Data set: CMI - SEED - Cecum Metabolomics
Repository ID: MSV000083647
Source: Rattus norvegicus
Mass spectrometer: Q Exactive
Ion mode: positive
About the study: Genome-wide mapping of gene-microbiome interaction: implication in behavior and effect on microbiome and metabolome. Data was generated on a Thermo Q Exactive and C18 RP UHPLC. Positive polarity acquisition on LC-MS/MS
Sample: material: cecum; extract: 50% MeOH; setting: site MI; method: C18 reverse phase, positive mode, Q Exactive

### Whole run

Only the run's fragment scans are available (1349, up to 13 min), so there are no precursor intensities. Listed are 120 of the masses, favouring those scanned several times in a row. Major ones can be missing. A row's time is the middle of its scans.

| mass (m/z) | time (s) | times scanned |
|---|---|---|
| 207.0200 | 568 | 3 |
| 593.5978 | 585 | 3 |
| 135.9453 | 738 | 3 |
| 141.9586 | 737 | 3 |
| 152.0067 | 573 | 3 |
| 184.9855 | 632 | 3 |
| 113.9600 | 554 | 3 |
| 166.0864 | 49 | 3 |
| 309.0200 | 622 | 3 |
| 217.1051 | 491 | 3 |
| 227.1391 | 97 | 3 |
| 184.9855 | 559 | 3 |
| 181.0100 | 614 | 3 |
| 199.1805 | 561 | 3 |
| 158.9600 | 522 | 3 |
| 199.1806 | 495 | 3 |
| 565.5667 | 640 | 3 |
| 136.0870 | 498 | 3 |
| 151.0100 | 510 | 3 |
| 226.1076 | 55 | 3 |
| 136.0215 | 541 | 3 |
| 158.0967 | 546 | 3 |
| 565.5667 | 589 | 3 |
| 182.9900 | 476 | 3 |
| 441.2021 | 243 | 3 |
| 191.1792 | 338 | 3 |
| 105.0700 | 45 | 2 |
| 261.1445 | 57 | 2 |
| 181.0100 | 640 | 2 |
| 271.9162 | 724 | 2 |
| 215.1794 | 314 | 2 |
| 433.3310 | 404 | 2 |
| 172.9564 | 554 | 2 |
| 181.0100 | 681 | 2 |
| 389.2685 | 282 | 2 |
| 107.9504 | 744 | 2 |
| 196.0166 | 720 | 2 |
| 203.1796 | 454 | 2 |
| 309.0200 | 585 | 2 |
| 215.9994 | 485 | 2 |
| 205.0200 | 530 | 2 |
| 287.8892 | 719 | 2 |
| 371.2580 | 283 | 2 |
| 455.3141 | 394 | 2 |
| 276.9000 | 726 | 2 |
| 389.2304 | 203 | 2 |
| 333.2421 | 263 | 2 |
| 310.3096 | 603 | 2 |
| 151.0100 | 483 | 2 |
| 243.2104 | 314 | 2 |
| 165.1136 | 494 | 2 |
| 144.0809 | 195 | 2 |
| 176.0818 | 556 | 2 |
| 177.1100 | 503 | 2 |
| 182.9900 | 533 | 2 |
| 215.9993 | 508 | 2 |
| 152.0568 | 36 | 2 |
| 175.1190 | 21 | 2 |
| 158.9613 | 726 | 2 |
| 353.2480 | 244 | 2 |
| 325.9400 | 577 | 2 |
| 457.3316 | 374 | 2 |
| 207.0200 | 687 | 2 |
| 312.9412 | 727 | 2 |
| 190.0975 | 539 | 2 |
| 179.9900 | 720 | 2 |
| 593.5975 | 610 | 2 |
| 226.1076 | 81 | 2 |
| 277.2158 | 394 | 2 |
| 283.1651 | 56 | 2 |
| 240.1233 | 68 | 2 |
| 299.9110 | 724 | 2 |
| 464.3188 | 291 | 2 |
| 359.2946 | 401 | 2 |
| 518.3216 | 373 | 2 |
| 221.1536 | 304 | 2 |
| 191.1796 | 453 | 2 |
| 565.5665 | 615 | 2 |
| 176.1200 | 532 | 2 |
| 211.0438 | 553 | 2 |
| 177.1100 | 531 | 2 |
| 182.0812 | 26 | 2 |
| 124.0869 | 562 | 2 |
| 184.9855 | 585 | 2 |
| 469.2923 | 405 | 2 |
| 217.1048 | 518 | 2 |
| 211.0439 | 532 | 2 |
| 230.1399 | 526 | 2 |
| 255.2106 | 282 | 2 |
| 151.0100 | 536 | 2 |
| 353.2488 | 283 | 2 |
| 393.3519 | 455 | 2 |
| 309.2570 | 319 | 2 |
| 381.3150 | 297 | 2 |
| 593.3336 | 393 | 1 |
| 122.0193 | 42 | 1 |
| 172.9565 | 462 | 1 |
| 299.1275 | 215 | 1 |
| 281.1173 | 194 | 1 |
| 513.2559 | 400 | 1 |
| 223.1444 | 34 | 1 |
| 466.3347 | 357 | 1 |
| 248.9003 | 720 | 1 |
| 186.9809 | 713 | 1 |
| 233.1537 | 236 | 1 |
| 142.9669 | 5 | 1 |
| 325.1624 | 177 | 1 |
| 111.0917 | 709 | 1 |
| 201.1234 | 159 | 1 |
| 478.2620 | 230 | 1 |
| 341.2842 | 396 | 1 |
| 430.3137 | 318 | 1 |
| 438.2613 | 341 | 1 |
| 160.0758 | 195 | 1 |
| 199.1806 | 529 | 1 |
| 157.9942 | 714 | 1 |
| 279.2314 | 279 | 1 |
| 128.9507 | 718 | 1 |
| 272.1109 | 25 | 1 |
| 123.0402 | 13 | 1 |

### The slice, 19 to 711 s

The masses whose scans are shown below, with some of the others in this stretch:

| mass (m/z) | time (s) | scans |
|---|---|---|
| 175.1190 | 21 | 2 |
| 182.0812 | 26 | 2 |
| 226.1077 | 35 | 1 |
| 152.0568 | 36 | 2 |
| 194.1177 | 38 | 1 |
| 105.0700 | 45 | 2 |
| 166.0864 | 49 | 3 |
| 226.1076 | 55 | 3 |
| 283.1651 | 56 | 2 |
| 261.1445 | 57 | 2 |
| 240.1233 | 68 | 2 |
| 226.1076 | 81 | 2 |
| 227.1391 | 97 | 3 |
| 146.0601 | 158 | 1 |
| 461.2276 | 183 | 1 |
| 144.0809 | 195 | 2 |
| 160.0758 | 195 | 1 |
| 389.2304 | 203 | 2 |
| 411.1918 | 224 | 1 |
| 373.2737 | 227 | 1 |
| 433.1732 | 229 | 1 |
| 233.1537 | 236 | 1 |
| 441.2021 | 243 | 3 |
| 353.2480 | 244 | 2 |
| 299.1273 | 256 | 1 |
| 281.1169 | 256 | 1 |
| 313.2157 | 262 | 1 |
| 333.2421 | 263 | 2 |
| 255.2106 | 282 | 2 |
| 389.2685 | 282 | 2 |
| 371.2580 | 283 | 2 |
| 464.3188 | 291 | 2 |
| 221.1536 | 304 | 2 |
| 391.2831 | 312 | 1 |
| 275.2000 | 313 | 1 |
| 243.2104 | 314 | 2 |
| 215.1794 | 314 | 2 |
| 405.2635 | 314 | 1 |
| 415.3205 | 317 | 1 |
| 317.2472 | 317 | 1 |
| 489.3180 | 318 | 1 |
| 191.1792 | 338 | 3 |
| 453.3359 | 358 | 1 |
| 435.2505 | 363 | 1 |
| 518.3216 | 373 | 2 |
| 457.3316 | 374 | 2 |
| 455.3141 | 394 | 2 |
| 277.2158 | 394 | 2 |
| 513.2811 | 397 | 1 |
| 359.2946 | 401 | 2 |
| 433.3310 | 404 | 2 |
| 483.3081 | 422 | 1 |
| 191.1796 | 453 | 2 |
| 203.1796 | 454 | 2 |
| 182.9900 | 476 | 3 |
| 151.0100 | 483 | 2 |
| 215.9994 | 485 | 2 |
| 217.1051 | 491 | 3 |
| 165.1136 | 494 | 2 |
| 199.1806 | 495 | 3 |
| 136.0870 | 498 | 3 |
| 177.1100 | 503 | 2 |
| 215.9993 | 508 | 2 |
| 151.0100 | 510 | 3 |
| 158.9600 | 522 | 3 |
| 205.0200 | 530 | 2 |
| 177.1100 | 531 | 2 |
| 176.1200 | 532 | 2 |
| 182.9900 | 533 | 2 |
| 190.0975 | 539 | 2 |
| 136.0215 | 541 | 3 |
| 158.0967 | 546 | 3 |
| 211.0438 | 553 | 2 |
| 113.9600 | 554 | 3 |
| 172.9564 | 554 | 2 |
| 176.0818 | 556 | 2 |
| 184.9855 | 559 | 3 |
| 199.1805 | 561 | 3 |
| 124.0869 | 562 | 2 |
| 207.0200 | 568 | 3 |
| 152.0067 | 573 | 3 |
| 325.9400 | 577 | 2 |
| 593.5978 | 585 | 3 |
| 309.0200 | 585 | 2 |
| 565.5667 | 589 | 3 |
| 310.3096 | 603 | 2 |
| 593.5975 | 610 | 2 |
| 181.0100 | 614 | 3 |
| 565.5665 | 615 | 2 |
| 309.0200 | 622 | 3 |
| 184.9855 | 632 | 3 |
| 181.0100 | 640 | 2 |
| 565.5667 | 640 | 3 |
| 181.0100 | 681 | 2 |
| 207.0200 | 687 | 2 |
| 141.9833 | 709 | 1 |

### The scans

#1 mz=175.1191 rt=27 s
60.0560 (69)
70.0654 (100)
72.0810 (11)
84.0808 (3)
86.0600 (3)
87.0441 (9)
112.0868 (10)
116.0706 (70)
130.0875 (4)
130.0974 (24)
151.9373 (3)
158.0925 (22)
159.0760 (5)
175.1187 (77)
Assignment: [M+H]+, C6H14N4O2, N(CCCC(N)C(=O)O)C(=N)N, Arginine [level 2].
Fragment ions: 175.1187: C6H15N4O2+ precursor; 158.0925: C6H12N3O2+; 130.0974: C5H12N3O+; 116.0706: C5H10NO2+ (piece *CCCC(N)C(=O)O); 112.0868: C5H10N3+; 72.0810: C4H10N+; 70.0654: C4H8N+

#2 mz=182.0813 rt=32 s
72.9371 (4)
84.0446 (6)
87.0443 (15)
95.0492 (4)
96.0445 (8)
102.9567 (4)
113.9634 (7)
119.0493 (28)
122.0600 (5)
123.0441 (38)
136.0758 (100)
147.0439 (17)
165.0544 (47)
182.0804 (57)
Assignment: [M+H]+ of Tyrosine (C9H11NO3); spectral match. C(=O)(O)C(N)Cc1ccc(O)cc1.
Fragment ions: 182.0804: C9H12NO3+ precursor; 165.0544: C9H9O3+; 147.0439: C9H7O2+; 136.0758: C8H10NO+; 123.0441: C7H7O2+; 119.0493: C8H7O+; 95.0492: C6H7O+

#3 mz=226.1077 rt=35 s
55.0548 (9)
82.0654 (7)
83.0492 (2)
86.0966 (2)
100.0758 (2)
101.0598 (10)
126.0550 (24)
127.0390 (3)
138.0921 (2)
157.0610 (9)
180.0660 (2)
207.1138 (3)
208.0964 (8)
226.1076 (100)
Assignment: Composition C11H16NO4+; not identified further. (p = 0.92).
Fragment ions: 226.1076: C11H16NO4+ precursor; 208.0964: C11H14NO3+; 180.0660: C9H10NO3+; 138.0921: C8H12NO+; 127.0390: C6H7O3+; 126.0550: C6H8NO2+; 101.0598: C5H9O2+; 100.0758: C5H10NO+; 86.0966: C5H12N+; 83.0492: C5H7O+; 82.0654: C5H8N+; 55.0548: C4H7+
Ranked candidates for C11H15NO4 [M+H]+: 5-(3-hydroxy-2-methyl-4-oxo-1-pyridinyl)pentanoic acid, Cc1c(O)c(=O)ccn1CCCCC(=O)O, p=26%; something else, p=74%

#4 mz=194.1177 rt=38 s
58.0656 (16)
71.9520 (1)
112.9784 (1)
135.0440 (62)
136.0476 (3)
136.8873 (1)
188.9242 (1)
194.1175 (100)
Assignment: Composition C11H16NO2+; not identified further. (p = 0.99).
Fragment ions: 194.1175: C11H16NO2+ precursor; 135.0440: C8H7O2+; 58.0656: C3H8N+
Ranked candidates for C11H16NO2 [M]+: (4-carboxyphenyl)methyl-trimethylazanium, C[N+](C)(C)Cc1ccc(C(=O)O)cc1, p=15%; C[N+](C)(C)CC(=O)c1ccc(O)cc1 (in silico), p=7%; something else, p=78%

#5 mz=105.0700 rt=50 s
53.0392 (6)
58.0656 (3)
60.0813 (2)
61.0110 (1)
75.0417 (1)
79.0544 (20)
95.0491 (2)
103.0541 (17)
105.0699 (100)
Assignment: Composition C8H9+; not identified further. (p = 1.00).
Fragment ions: 105.0699: C8H9+ precursor; 79.0544: C6H7+; 53.0392: C4H5+

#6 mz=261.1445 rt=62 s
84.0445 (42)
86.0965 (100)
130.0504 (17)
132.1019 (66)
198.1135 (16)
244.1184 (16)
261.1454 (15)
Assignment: [M+H]+ of gamma-Glutamylleucine (C11H20N2O5); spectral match. CC(C)CC(N=C(O)CCC(N)C(=O)O)C(=O)O Stereochemistry is not determined.
Fragment ions: 261.1454: C11H21N2O5+ precursor; 244.1184: C11H18NO5+; 198.1135: C10H16NO3+; 132.1019: C6H14NO2+; 130.0504: C5H8NO3+; 86.0965: C5H12N+; 84.0445: C4H6NO+

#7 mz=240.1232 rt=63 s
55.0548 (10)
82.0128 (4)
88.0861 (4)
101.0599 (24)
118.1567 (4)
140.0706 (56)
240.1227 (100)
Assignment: Composition C12H18NO4+; not identified further. (p = 0.99).
Fragment ions: 240.1227: C12H18NO4+ precursor; 140.0706: C7H10NO2+; 101.0599: C5H9O2+; 55.0548: C4H7+
Ranked candidates for C12H17NO4 [M+H]+: CCc1c(O)c(=O)ccn1CCCCC(=O)O (in silico), p=17%; something else, p=83%

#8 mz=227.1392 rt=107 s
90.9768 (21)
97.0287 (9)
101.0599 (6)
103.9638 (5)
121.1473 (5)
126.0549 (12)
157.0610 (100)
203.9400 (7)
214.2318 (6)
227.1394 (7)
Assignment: Likely formula C11H18N2O3 ([M+H]+, ion C11H19N2O3+). (p = 0.97).
Fragment ions: 227.1394: C11H19N2O3+ precursor; 157.0610: C6H9N2O3+; 126.0549: C6H8NO2+; 101.0599: C5H9O2+; 97.0287: C5H5O2+
Ranked candidates for C11H18N2O3 [M+H]+: pentobarbital, CCCC(C)C1(CC)C(=O)NC(=O)NC1=O, p=20%; 5-ethyl-5-pentan-3-yl-1,3-diazinane-2,4,6-trione, CCC(CC)C1(CC)C(=O)NC(=O)NC1=O, p=9%; Amobarbital, CCC1(CCC(C)C)C(=O)N=C(O)NC1=O, p=8%; something else, p=63%

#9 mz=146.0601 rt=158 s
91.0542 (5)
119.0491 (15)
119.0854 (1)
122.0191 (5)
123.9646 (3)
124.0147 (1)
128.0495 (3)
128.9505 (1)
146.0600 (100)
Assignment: Composition C9H8NO+; not identified further. (p = 1.00).
Fragment ions: 146.0600: C9H8NO+ precursor; 128.0495: C9H6N+; 119.0491: C8H7O+; 91.0542: C7H7+

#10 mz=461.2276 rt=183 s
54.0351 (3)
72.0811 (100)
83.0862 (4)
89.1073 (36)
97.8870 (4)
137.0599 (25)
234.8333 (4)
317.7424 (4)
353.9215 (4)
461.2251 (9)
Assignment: Tentative formulas, best first: C24H33N2O7+ 0.38. Fragments with one fitting formula: 137.0599 C8H9O2+, 89.1073 C4H13N2+, 72.0811 C4H10N+.

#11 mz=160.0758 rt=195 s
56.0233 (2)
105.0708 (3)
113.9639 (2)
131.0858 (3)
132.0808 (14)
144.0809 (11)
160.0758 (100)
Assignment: Likely formula C10H9NO ([M+H]+, ion C10H10NO+).

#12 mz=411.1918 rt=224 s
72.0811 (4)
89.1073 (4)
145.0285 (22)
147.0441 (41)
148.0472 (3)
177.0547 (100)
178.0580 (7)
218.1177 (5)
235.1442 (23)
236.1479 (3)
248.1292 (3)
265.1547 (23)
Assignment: [M+H]+ of C23H26N2O5, probably COc1cc(C=CC(=O)NCCCCNC(=O)C=Cc2ccc(O)cc2)ccc1O. (p = 0.72).
Fragment ions: 265.1547: C14H21N2O3+; 235.1442: C13H19N2O2+ (piece *NCCCCNC(=O)C=Cc1ccc(O)cc1); 218.1177: C13H16NO2+ (piece *CCCCNC(=O)C=Cc1ccc(O)cc1); 177.0547: C10H9O3+ feruloyl acylium; 147.0441: C9H7O2+ coumaroyl acylium; 145.0285: C9H5O2+; 72.0811: C4H10N+
Ranked candidates for C23H26N2O5 [M+H]+: COc1cc(C=CC(=O)NCCCCNC(=O)C=Cc2ccc(O)cc2)ccc1O, p=72%; Coumaroyl feruloylputrescine, COc1cc(C=CC(=O)N(CCCCN)C(=O)C=Cc2ccc(O)cc2)ccc1O, p=4%; something else, p=24%

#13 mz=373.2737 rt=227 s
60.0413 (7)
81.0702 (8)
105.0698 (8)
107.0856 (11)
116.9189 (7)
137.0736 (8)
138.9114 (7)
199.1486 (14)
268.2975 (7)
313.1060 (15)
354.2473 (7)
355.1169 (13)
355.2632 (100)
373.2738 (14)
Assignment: Composition C24H37O3+; not identified further. (p = 0.98).
Fragment ions: 373.2738: C24H37O3+ precursor; 355.2632: C24H35O2+; 199.1486: C15H19+; 107.0856: C8H11+; 105.0698: C8H9+; 81.0702: C6H9+

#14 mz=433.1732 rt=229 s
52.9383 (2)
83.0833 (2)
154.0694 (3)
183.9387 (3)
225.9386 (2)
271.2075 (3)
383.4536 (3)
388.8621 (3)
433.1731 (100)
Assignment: Comes out with scan 12, and together they fit one molecule, C23H26N2O5, as [M+H]+ there and [M+Na]+ here. The ion is then C23H26N2NaO5+.

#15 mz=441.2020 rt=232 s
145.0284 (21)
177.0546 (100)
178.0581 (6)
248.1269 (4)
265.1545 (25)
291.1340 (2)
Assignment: C24H28N2O6, seen as [M+H]+. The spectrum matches Diferuloyl putrescine, COc1cc(C=CC(=O)NCCCCNC(=O)C=Cc2ccc(O)c(OC)c2)ccc1O (MSI level 2).
Fragment ions: 291.1340: C15H19N2O4+ (piece *C(=O)NCCCCNC(=O)C=Cc1ccc(O)c(OC)c1); 265.1545: C14H21N2O3+ (piece *NCCCCNC(=O)C=Cc1ccc(O)c(OC)c1); 177.0546: C10H9O3+ feruloyl acylium; 145.0284: C9H5O2+

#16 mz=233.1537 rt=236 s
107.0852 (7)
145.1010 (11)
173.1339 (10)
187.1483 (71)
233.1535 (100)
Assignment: Likely formula C15H20O2 ([M+H]+, ion C15H21O2+). (p = 0.78).
Fragment ions: 233.1535: C15H21O2+ precursor; 187.1483: C14H19+; 145.1010: C11H13+; 107.0852: C8H11+

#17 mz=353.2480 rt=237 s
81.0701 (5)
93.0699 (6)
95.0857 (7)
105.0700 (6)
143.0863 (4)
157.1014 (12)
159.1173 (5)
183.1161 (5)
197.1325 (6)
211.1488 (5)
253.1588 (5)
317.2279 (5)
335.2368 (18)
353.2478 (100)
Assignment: Composition C24H33O2+; not identified further. (p = 0.96). Likely class: Steroids and steroid derivatives.
Fragment ions: 353.2478: C24H33O2+ precursor; 335.2368: C24H31O+; 253.1588: C18H21O+; 211.1488: C16H19+; 197.1325: C15H17+; 183.1161: C14H15+; 159.1173: C12H15+; 157.1014: C12H13+; 143.0863: C11H11+; 105.0700: C8H9+; 95.0857: C7H11+; 93.0699: C7H9+; 81.0701: C6H9+

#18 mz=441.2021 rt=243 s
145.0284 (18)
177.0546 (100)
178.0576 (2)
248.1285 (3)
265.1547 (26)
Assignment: Tentative: Diferuloyl putrescine (C24H28N2O6, [M+H]+), COc1cc(C=CC(=O)NCCCCNC(=O)C=Cc2ccc(O)c(OC)c2)ccc1O, or a close isomer.
Fragment ions: 265.1547: C14H21N2O3+; 248.1285: C14H18NO3+; 177.0546: C10H9O3+; 145.0284: C9H5O2+

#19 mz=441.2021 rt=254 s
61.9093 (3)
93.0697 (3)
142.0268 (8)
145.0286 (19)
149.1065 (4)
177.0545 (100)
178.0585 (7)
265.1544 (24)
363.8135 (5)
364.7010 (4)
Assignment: Diferuloyl putrescine, COc1cc(C=CC(=O)NCCCCNC(=O)C=Cc2ccc(O)c(OC)c2)ccc1O; C24H28N2O6, [M+H]+. No standard was run. (p = 0.93).
Fragment ions: 265.1544: C14H21N2O3+ (piece *NCCCCNC(=O)C=Cc1ccc(O)c(OC)c1); 177.0545: C10H9O3+ feruloyl acylium; 149.1065: C9H13N2+; 145.0286: C9H5O2+
Ranked candidates for C24H28N2O6 [M+H]+: Diferuloyl putrescine, COc1cc(C=CC(=O)NCCCCNC(=O)C=Cc2ccc(O)c(OC)c2)ccc1O, p=93%; something else, p=7%

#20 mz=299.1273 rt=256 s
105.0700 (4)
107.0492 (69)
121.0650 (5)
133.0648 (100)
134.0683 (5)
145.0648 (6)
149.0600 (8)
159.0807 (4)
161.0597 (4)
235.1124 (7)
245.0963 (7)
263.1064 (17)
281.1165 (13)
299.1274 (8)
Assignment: Neutral formula C18H18O4 ([M+H]+); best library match Enterolactone, SMILES O=C1OCC(Cc2cccc(O)c2)C1Cc1cccc(O)c1.
Fragment ions: 299.1274: C18H19O4+ precursor; 281.1165: C18H17O3+; 263.1064: C18H15O2+; 245.0963: C18H13O+; 235.1124: C17H15O+; 161.0597: C10H9O2+; 159.0807: C11H11O+; 149.0600: C9H9O2+; 145.0648: C10H9O+; 133.0648: C9H9O+; 121.0650: C8H9O+; 107.0492: C7H7O+ (piece *Cc1cccc(O)c1); 105.0700: C8H9+

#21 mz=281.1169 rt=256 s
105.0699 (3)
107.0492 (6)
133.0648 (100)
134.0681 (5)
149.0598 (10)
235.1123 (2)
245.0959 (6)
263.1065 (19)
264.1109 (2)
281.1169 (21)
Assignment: Appears at about the same time as scan 20, and together they fit one molecule, C18H18O4, as [M+H]+ there and [M+H-H2O]+ here. The ion is then C18H17O3+.
Fragment ions: 281.1169: C18H17O3+ precursor; 263.1065: C18H15O2+; 245.0959: C18H13O+; 149.0598: C9H9O2+; 133.0648: C9H9O+; 107.0492: C7H7O+

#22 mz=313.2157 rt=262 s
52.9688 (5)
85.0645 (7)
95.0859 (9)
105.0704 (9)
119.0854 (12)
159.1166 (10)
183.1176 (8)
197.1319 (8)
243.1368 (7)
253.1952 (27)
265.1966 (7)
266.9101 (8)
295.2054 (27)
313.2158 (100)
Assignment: Composition C21H29O2+; not identified further. (p = 1.00).
Fragment ions: 313.2158: C21H29O2+ precursor; 295.2054: C21H27O+; 253.1952: C19H25+; 197.1319: C15H17+; 183.1176: C14H15+; 159.1166: C12H15+; 119.0854: C9H11+; 105.0704: C8H9+; 95.0859: C7H11+; 85.0645: C5H9O+

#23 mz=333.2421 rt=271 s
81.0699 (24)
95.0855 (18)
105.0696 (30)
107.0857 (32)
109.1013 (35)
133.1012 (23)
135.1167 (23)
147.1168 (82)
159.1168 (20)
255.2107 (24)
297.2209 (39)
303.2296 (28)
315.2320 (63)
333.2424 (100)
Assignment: Likely formula C21H32O3 ([M+H]+, ion C21H33O3+). (p = 0.84).
Fragment ions: 333.2424: C21H33O3+ precursor; 315.2320: C21H31O2+; 297.2209: C21H29O+; 255.2107: C19H27+; 159.1168: C12H15+; 147.1168: C11H15+; 135.1167: C10H15+; 133.1012: C10H13+; 109.1013: C8H13+; 107.0857: C8H11+; 105.0696: C8H9+; 95.0855: C7H11+; 81.0699: C6H9+
Ranked candidates for C21H32O3 [M+H]+: Alfaxalone, CC(=O)C1CCC2C3CCC4CC(O)CCC4(C)C3C(=O)CC12C, p=24%; CC(=O)C1CCC2C3CCC4CCC(O)CC4(C)C3C(=O)CC12C, p=6%; CC(=O)C1CCC2C3CCC4CCCC(O)C4(C)C3C(=O)CC12C, p=5%; CC(=O)C1CCC2C3CCC4CC(O)C(=O)CC4(C)C3CCC12C, p=5%; CC(=O)C1CCC2(C)C(CCC3C4CCC(=O)OC4(C)CCC32)C1 (in silico), p=3%; something else, p=57%

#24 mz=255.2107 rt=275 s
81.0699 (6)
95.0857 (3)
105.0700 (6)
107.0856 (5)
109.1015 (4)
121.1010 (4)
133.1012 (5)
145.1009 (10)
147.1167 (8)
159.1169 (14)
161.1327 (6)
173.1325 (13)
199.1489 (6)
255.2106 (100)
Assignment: Composition C19H27+; not identified further. (p = 1.00). Likely class: Steroids and steroid derivatives.
Fragment ions: 255.2106: C19H27+ precursor; 199.1489: C15H19+; 173.1325: C13H17+; 161.1327: C12H17+; 159.1169: C12H15+; 147.1167: C11H15+; 145.1009: C11H13+; 133.1012: C10H13+; 121.1010: C9H13+; 109.1015: C8H13+; 107.0856: C8H11+; 105.0700: C8H9+; 95.0857: C7H11+; 81.0699: C6H9+

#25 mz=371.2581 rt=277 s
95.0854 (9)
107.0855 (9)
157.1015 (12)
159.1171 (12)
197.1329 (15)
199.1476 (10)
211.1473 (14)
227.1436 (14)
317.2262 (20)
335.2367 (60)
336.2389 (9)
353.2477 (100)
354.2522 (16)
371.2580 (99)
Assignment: Composition C24H35O3+; not identified further. (p = 1.00). Likely class: Steroids and steroid derivatives.
Fragment ions: 371.2580: C24H35O3+ precursor; 353.2477: C24H33O2+; 335.2367: C24H31O+; 317.2262: C24H29+; 227.1436: C16H19O+; 211.1473: C16H19+; 199.1476: C15H19+; 197.1329: C15H17+; 159.1171: C12H15+; 157.1015: C12H13+; 107.0855: C8H11+; 95.0854: C7H11+

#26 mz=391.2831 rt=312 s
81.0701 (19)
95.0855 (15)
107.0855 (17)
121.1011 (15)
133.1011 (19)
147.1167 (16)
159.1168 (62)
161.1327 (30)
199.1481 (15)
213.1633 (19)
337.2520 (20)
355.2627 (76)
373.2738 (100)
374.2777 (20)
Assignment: Likely formula C24H38O4 ([M+H]+, ion C24H39O4+). (p = 0.81).
Fragment ions: 373.2738: C24H37O3+; 355.2627: C24H35O2+; 337.2520: C24H33O+; 213.1633: C16H21+; 199.1481: C15H19+; 161.1327: C12H17+; 159.1168: C12H15+; 147.1167: C11H15+; 133.1011: C10H13+; 121.1011: C9H13+; 107.0855: C8H11+; 95.0855: C7H11+; 81.0701: C6H9+
Ranked candidates for C24H38O4 [M+H]+: CC(CCC(=O)O)C1CCC2C3CC(=O)C4CC(O)CCC4(C)C3CCC12C, p=9%; 3beta,7beta-Dihydroxychol-5-en-24-oic Acid, CC(CCC(=O)O)C1CCC2C3C(O)C=C4CC(O)CCC4(C)C3CCC12C, p=5%; something else, p=86%

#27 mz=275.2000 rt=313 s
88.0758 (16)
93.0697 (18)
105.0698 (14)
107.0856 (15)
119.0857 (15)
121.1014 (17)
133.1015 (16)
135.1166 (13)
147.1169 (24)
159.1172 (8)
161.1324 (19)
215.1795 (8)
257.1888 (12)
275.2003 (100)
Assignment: Composition C18H27O2+; not identified further. (p = 1.00).
Fragment ions: 275.2003: C18H27O2+ precursor; 215.1795: C16H23+; 161.1324: C12H17+; 159.1172: C12H15+; 147.1169: C11H15+; 135.1166: C10H15+; 133.1015: C10H13+; 121.1014: C9H13+; 119.0857: C9H11+; 107.0856: C8H11+; 105.0698: C8H9+; 93.0697: C7H9+

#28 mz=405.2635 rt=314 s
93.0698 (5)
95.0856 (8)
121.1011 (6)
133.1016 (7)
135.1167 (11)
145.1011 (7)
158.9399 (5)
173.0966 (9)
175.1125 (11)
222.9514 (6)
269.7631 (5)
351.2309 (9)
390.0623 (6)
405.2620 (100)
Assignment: Likely formula C24H36O5 ([M+H]+, ion C24H37O5+). (p = 0.94).
Fragment ions: 405.2620: C24H37O5+ precursor; 351.2309: C24H31O2+; 175.1125: C12H15O+; 173.0966: C12H13O+; 145.1011: C11H13+; 135.1167: C10H15+; 133.1016: C10H13+; 121.1011: C9H13+; 95.0856: C7H11+; 93.0698: C7H9+
Ranked candidates for C24H36O5 [M+H]+: 2beta,3beta-Dihydroxy-6-oxo-5alpha-chol-7-en-24-oic acid, CC(CCC(=O)O)C1CCC2C3=CC(=O)C4CC(O)C(O)CC4(C)C3CCC21C, p=25%; CC(CCC(=O)O)C1CCC2C3C(O)CC4=CC(=O)CCC4(C)C3(O)CCC12C, p=13%; CC(CCC(=O)O)C1CCC2C3C(=O)CC4=CC(O)CC(O)C4(C)C3CCC12C, p=6%; 6,7-diketolithocholic acid, CC(CCC(=O)O)C1CCC2C3C(=O)C(=O)C4CC(O)CCC4(C)C3CCC12C, p=5%; something else, p=51%

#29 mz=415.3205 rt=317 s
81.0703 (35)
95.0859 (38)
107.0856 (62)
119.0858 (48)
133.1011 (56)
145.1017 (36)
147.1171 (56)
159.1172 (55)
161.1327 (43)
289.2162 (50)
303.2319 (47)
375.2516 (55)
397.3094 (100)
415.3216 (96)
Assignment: Composition C27H43O3+; not identified further. (p = 1.00). Likely class: Steroids and steroid derivatives.
Fragment ions: 415.3216: C27H43O3+ precursor; 397.3094: C27H41O2+; 303.2319: C20H31O2+; 289.2162: C19H29O2+; 161.1327: C12H17+; 159.1172: C12H15+; 147.1171: C11H15+; 145.1017: C11H13+; 133.1011: C10H13+; 119.0858: C9H11+; 107.0856: C8H11+; 95.0859: C7H11+; 81.0703: C6H9+

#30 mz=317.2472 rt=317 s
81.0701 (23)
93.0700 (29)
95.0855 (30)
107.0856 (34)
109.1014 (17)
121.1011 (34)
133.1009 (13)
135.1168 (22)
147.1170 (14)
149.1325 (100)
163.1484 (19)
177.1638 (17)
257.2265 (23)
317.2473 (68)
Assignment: Composition C21H33O2+; not identified further. (p = 1.00).
Fragment ions: 317.2473: C21H33O2+ precursor; 257.2265: C19H29+; 177.1638: C13H21+; 163.1484: C12H19+; 149.1325: C11H17+; 147.1170: C11H15+; 135.1168: C10H15+; 133.1009: C10H13+; 121.1011: C9H13+; 109.1014: C8H13+; 107.0856: C8H11+; 95.0855: C7H11+; 93.0700: C7H9+; 81.0701: C6H9+

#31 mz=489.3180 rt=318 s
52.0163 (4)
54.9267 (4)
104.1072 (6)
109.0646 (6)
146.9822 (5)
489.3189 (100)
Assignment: Best ion formula, uncertain: C27H46NaO6+. This ion alone may not settle the call.

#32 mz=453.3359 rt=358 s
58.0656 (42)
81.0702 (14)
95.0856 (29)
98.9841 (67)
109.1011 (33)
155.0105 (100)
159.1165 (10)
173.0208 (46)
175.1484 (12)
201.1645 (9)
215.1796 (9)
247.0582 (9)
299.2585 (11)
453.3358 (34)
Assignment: Composition C30H45O3+; not identified further. This scan alone may not settle the call. Some main peaks are unassigned, so the spectrum may be mixed.

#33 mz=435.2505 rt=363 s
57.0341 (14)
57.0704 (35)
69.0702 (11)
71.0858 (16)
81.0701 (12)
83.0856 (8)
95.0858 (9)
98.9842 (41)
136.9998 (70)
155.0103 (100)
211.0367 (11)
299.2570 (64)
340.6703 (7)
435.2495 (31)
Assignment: Tentatively the lipid LPG 15:0 (C21H43O9P, [M+H-2H2O]+). (p = 0.63).
Fragment ions: 435.2495: C21H40O7P+ precursor; 211.0367: C6H12O6P+; 155.0103: C3H8O5P+; 136.9998: C3H6O4P+; 98.9842: H4O4P+; 95.0858: C7H11+; 83.0856: C6H11+; 81.0701: C6H9+; 71.0858: C5H11+; 69.0702: C5H9+; 57.0704: C4H9+; 57.0341: C3H5O+

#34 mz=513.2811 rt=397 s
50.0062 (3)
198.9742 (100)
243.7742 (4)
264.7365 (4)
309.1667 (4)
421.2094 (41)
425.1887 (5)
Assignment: Tentative formulas, best first: C25H41N2O9+ 0.18.

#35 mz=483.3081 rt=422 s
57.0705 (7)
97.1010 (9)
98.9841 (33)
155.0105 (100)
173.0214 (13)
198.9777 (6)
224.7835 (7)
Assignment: Tentatively the lipid LPG O-17:1 (C23H47O8P, [M+H]+). (p = 0.54).
Fragment ions: 173.0214: C3H10O6P+; 155.0105: C3H8O5P+; 98.9841: H4O4P+; 97.1010: C7H13+; 57.0705: C4H9+

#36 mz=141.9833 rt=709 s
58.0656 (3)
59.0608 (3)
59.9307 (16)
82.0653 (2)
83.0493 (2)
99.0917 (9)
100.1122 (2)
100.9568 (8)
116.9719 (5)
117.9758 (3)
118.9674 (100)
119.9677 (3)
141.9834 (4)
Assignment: Likely inorganic or metal-containing ion. (p = 0.80)

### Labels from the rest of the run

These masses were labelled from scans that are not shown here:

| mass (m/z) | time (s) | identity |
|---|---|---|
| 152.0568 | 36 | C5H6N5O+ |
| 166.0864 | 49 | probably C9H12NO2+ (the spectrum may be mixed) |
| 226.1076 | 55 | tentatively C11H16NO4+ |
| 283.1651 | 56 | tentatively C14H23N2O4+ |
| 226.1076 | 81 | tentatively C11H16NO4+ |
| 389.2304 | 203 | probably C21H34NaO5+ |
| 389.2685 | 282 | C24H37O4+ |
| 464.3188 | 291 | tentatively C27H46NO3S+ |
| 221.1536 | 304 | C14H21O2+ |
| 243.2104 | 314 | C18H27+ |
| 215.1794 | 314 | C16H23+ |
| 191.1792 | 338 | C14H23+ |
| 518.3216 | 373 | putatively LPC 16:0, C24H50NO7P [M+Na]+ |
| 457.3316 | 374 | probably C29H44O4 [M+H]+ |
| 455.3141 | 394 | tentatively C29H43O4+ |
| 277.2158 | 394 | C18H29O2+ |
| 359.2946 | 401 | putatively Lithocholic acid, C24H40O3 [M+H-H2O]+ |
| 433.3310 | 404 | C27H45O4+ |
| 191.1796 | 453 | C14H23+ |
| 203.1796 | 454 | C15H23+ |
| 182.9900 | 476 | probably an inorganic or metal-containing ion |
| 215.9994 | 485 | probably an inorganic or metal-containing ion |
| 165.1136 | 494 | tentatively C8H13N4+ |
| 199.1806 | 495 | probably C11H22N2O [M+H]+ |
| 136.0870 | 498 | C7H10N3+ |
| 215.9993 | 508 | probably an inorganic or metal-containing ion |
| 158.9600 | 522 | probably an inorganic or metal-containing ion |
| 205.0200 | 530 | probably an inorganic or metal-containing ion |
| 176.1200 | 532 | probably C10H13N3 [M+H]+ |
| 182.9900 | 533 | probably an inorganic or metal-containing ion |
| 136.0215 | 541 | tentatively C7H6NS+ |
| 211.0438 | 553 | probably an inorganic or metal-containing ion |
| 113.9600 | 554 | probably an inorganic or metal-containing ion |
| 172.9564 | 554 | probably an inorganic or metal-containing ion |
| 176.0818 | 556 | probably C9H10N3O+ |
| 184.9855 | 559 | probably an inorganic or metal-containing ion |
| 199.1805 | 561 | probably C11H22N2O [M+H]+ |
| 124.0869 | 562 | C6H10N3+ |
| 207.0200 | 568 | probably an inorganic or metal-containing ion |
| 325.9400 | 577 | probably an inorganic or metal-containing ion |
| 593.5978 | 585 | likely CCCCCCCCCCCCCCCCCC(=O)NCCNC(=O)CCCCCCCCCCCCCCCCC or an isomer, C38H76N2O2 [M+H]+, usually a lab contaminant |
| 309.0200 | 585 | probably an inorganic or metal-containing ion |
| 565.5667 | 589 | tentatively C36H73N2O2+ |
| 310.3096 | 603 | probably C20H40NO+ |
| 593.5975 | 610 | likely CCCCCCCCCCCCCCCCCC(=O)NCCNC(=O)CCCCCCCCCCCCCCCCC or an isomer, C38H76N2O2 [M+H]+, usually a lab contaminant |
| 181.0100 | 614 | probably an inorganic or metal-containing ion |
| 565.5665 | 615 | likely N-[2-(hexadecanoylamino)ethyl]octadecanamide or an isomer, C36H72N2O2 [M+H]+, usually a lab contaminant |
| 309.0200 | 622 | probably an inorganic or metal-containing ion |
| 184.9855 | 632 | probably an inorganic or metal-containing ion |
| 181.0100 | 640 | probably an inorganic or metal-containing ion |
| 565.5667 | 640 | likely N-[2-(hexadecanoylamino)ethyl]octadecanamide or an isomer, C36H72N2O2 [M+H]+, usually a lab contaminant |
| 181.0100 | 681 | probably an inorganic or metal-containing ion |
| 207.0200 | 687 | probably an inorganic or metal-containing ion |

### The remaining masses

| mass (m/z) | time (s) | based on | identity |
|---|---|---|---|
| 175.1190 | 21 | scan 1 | putatively Arginine, C6H14N4O2 [M+H]+ |
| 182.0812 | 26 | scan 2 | putatively Tyrosine, C9H11NO3 [M+H]+ |
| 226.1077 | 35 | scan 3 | C11H16NO4+ |
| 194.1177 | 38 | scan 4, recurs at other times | C11H16NO2+ (perhaps background, or a peak's tail) |
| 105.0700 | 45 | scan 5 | C8H9+ |
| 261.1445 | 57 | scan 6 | putatively gamma-Glutamylleucine or an isomer, C11H20N2O5 [M+H]+ |
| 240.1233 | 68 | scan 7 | C12H18NO4+ |
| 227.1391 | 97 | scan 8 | probably C11H18N2O3 [M+H]+ |
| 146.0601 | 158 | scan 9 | C9H8NO+ |
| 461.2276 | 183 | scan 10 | unknown |
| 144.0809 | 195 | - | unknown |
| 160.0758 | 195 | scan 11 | probably C10H9NO [M+H]+ |
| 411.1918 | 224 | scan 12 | likely COc1cc(C=CC(=O)NCCCCNC(=O)C=Cc2ccc(O)cc2)ccc1O, C23H26N2O5 [M+H]+ |
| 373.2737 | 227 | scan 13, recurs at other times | C24H37O3+ (perhaps background, or a peak's tail) |
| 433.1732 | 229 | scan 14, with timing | probably [M+Na]+ of the molecule that gives 411.1918 (C23H26N2O5) |
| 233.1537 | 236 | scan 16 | probably C15H20O2 [M+H]+ |
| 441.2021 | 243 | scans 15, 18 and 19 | putatively Diferuloyl putrescine, C24H28N2O6 [M+H]+ |
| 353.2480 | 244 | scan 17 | C24H33O2+ |
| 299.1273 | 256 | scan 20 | putatively Enterolactone, C18H18O4 [M+H]+ |
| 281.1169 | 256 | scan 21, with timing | probably [M+H-H2O]+ of the molecule that gives 299.1273 (putatively Enterolactone) |
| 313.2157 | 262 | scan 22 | C21H29O2+ |
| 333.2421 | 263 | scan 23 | probably C21H32O3 [M+H]+ |
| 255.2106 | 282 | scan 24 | C19H27+ |
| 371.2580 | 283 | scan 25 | C24H35O3+ |
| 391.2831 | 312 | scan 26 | probably C24H38O4 [M+H]+ |
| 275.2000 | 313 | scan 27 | C18H27O2+ |
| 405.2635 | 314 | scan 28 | probably C24H36O5 [M+H]+ |
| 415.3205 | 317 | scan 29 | C27H43O3+ |
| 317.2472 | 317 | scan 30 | C21H33O2+ |
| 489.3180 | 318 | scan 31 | tentatively C27H46NaO6+ |
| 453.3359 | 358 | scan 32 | probably C30H45O3+ (the spectrum may be mixed) |
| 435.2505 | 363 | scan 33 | tentatively LPG 15:0, C21H43O9P [M+H-2H2O]+ |
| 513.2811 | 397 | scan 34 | unknown |
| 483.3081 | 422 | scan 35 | tentatively LPG O-17:1, C23H47O8P [M+H]+ |
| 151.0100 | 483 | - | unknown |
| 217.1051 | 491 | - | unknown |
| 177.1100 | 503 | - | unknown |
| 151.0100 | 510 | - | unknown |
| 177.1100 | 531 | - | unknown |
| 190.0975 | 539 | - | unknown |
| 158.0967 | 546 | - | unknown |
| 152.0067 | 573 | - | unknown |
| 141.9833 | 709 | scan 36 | probably an inorganic or metal-containing ion |

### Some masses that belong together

- At 224 s, 2 masses probably come from one molecule, likely COc1cc(C=CC(=O)NCCCCNC(=O)C=Cc2ccc(O)cc2)ccc1O (C23H26N2O5): 411.1918 [M+H]+ and 433.1732 [M+Na]+.
- At 256 s, 2 masses probably come from one molecule, putatively Enterolactone (C18H18O4): 299.1273 [M+H]+ and 281.1169 [M+H-H2O]+.